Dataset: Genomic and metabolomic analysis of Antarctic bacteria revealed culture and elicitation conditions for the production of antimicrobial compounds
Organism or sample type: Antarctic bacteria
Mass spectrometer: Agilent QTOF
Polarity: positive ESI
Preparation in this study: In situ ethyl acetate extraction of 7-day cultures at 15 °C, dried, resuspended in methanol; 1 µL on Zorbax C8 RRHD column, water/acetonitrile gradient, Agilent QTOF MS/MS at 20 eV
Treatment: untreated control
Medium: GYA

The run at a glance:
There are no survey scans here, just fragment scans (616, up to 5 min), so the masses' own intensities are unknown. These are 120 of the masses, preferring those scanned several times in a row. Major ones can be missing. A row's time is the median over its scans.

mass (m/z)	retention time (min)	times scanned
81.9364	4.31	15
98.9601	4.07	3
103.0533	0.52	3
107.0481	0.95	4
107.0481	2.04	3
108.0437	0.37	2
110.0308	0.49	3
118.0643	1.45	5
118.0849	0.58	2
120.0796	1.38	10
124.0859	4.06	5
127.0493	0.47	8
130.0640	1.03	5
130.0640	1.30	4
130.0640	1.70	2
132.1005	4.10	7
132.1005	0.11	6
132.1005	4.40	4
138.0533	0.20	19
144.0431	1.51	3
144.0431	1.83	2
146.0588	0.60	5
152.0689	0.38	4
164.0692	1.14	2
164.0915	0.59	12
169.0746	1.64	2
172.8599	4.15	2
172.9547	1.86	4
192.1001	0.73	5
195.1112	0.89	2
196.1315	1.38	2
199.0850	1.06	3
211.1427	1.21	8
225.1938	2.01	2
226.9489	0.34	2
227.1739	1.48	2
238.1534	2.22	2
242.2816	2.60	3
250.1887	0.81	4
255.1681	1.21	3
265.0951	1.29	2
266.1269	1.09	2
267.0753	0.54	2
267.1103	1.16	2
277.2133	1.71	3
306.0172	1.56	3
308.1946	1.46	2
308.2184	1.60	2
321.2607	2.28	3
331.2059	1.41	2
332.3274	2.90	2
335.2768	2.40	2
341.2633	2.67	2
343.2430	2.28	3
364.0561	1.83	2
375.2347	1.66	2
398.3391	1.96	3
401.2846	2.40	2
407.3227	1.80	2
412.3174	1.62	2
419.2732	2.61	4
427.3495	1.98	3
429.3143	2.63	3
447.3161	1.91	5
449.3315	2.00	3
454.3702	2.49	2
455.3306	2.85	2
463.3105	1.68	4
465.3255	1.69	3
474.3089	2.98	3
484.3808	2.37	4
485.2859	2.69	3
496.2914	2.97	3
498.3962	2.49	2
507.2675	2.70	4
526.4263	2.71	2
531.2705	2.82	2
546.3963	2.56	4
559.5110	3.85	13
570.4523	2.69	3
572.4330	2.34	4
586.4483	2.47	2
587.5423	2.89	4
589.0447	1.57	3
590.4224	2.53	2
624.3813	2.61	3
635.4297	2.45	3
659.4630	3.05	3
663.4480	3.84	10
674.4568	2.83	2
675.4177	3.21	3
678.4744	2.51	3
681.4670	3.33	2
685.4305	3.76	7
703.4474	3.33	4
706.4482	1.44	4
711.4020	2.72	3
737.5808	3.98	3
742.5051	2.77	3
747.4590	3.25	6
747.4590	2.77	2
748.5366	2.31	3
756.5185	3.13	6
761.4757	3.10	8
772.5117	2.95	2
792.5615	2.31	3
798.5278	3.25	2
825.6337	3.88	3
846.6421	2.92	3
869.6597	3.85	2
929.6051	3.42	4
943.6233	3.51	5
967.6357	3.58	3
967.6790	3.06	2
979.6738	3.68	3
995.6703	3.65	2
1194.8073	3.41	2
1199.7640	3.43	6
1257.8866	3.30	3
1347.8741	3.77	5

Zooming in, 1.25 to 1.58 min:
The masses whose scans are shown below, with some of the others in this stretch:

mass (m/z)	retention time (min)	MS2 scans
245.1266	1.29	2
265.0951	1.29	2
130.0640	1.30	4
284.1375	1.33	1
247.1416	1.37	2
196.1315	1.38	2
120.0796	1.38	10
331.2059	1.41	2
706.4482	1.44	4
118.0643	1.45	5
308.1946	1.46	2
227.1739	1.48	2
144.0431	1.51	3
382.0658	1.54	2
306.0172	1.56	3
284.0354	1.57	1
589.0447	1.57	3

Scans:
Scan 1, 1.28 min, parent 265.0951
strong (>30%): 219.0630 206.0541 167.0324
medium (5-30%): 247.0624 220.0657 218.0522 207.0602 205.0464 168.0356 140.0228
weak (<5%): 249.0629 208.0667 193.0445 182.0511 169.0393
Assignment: Composition C16H13N2O2+; not identified further. A better scan would help confirm this. Some main peaks are unassigned, so the spectrum may be mixed.

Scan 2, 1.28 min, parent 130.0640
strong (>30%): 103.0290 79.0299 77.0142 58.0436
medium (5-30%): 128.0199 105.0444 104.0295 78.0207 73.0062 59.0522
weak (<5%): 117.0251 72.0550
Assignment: Tentative composition C9H8N+. A better scan would help confirm this. Some main peaks are unassigned, so the spectrum may be mixed.

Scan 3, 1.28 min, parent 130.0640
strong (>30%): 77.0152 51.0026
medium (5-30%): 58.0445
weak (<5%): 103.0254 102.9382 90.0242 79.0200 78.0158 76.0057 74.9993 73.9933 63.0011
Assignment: Composition C9H8N+; not identified further. A better scan would help confirm this. Some main peaks are unassigned, so the spectrum may be mixed.

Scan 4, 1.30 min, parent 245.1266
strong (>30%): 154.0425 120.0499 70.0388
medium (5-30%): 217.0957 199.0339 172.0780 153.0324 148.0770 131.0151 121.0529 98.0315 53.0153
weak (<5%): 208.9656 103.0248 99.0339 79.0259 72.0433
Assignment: Tentative composition C14H17N2O2+. A better scan would help confirm this. Some main peaks are unassigned, so the spectrum may be mixed.

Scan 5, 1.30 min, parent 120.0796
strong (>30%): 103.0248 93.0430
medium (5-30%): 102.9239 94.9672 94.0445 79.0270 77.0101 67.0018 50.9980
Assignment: Tentative composition C8H10N+. A better scan would help confirm this.

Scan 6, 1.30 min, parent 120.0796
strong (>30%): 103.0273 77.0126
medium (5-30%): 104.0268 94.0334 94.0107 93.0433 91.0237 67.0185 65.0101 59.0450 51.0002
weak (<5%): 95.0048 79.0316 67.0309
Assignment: Tentative composition C8H10N+. A better scan would help confirm this. Some main peaks are unassigned, so the spectrum may be mixed.

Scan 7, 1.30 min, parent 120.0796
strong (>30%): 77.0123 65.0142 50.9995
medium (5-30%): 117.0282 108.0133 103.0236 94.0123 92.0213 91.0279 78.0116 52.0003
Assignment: Tentative composition C8H10N+. A better scan would help confirm this. Some main peaks are unassigned, so the spectrum may be mixed.

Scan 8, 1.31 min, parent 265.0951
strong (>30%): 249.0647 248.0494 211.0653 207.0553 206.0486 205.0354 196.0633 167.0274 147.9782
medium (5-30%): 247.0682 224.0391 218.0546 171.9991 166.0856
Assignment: Composition C16H13N2O2+; not identified further. A better scan would help confirm this.

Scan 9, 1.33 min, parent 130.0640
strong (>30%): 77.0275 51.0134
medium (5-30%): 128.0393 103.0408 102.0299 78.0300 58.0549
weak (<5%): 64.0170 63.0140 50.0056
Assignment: Composition C9H8N+; not identified further. A better scan would help confirm this.

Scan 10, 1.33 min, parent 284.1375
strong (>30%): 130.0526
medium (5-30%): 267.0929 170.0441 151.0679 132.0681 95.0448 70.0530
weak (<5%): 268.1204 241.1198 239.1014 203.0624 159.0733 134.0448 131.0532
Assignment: Tentative composition C16H18N3O2+. Estimated probability 0.63.

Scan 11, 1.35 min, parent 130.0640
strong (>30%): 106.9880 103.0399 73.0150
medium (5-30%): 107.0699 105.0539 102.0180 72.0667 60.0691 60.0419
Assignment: Composition C9H8N+; not identified further. A better scan would help confirm this.

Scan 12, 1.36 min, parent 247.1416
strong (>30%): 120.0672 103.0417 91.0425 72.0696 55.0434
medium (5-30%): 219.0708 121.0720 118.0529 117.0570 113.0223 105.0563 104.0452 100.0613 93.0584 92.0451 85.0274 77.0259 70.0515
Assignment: Tentative composition C14H19N2O2+. A better scan would help confirm this. Estimated probability 0.70.
Peak formulas, by exact mass: 85.0274: C4H5O2+

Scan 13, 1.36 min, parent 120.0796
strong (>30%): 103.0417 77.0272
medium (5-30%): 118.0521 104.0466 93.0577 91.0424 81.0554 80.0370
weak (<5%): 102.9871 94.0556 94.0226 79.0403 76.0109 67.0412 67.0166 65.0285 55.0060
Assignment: Tentative composition C8H10N+. A better scan would help confirm this.

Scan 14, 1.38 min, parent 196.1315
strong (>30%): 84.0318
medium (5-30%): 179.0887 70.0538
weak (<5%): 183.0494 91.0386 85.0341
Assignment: Composition C11H18NO2+; not identified further. A better scan would help confirm this. Some main peaks are unassigned, so the spectrum may be mixed.

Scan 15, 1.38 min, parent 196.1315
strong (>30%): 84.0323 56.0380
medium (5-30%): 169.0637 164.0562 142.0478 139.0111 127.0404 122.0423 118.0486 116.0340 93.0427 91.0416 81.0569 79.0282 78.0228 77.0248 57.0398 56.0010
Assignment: Composition C11H18NO2+; not identified further. A better scan would help confirm this. Some main peaks are unassigned, so the spectrum may be mixed.

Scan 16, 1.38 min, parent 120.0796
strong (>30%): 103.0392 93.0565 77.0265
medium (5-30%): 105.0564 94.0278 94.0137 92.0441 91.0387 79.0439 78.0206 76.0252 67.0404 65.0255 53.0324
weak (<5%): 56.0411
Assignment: Tentative composition C8H10N+. Estimated probability 0.79.

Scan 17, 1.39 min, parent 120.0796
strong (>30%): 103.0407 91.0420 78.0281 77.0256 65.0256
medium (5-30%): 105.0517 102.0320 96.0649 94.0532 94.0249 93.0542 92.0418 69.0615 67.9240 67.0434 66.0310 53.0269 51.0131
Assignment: Tentative composition C8H10N+. A better scan would help confirm this.

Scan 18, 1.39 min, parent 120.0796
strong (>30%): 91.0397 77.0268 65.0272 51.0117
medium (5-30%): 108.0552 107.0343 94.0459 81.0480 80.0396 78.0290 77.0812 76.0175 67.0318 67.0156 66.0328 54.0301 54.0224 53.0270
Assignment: Tentative composition C8H10N+. Estimated probability 0.66.

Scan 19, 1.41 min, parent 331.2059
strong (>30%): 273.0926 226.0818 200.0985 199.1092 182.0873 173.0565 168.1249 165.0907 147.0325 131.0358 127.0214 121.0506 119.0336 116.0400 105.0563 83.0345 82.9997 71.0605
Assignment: By mass alone: 71.0605 C3H7N2+. Formula: undetermined. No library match.

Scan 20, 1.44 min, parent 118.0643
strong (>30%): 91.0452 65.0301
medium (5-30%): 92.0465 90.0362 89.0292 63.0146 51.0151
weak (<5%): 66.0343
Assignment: Tentative composition C8H8N+. This ion alone may not settle the call. Some main peaks are unassigned, so the spectrum may be mixed.

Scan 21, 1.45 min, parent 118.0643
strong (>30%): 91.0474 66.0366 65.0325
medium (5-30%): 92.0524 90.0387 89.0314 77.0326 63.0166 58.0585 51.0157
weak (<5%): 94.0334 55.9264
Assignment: Tentative composition C8H8N+. A better scan would help confirm this. Some main peaks are unassigned, so the spectrum may be mixed.

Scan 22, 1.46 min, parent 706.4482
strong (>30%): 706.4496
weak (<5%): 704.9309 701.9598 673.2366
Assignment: Tentative composition C39H64NO10+. A better scan would help confirm this.

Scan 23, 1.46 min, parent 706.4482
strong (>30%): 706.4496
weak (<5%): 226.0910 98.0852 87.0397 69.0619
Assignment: Tentative composition C39H64NO10+. A better scan would help confirm this.

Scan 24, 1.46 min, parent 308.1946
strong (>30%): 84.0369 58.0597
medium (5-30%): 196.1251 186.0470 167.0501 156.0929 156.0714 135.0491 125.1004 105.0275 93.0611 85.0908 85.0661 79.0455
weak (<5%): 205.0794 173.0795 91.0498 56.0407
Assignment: Tentative composition C16H26N3O3+. A better scan would help confirm this. Some main peaks are unassigned, so the spectrum may be mixed.

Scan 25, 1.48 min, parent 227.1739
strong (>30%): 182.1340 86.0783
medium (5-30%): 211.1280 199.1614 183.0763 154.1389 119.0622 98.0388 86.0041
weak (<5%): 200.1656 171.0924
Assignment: Composition C12H23N2O2+; not identified further. A better scan would help confirm this. Some main peaks are unassigned, so the spectrum may be mixed.

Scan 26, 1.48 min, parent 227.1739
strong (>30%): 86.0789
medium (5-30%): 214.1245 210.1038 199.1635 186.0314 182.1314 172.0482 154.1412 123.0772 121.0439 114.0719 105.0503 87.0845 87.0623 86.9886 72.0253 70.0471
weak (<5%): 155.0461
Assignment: Tentative composition C12H23N2O2+. A better scan would help confirm this. Some main peaks are unassigned, so the spectrum may be mixed.

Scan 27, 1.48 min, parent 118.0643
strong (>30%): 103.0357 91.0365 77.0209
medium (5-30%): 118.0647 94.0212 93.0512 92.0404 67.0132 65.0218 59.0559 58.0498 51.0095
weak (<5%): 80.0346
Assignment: Composition C8H8N+; not identified further. A better scan would help confirm this. Some main peaks are unassigned, so the spectrum may be mixed.

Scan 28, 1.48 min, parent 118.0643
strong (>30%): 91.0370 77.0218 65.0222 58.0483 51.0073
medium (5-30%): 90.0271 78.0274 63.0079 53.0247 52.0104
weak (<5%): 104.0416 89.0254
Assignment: Composition C8H8N+; not identified further. A better scan would help confirm this. Some main peaks are unassigned, so the spectrum may be mixed.

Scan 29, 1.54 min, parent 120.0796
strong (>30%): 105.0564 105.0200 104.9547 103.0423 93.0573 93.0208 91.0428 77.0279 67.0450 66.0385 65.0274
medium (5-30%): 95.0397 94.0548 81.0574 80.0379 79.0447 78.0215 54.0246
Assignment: Tentative formulas, best first: C8H10N+, score 0.73. Top candidate: [M+H]+ of C8H9N. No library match.

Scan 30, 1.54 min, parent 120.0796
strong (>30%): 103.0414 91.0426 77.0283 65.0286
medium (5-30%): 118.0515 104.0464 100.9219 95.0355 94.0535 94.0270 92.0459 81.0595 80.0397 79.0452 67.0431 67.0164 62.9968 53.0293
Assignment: Composition C8H10N+; not identified further. A better scan would help confirm this. Some main peaks are unassigned, so the spectrum may be mixed.

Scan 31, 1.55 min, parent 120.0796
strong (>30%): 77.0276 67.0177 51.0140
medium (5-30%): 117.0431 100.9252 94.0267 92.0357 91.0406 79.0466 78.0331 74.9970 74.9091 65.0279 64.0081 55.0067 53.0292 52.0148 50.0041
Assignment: Tentative composition C8H10N+. A better scan would help confirm this. Some main peaks are unassigned, so the spectrum may be mixed.

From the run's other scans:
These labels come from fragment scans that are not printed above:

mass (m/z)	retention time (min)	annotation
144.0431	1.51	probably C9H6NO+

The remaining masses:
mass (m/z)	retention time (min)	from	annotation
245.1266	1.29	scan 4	tentatively C14H17N2O2+ (the spectrum may be mixed)
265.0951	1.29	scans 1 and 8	probably C16H13N2O2+ (the spectrum may be mixed)
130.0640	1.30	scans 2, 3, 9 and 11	tentatively C9H8N+ (the spectrum may be mixed)
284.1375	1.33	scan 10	tentatively C16H18N3O2+
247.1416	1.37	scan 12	tentatively C14H19N2O2+
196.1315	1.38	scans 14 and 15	probably C11H18NO2+ (the spectrum may be mixed)
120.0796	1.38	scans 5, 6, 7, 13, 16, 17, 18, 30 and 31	tentatively C8H10N+
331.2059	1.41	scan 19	unknown
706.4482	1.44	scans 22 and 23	tentatively C39H64NO10+
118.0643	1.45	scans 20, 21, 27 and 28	tentatively C8H8N+ (the spectrum may be mixed)
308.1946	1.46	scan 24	tentatively C16H26N3O3+ (the spectrum may be mixed)
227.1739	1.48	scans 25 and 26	probably C12H23N2O2+ (the spectrum may be mixed)
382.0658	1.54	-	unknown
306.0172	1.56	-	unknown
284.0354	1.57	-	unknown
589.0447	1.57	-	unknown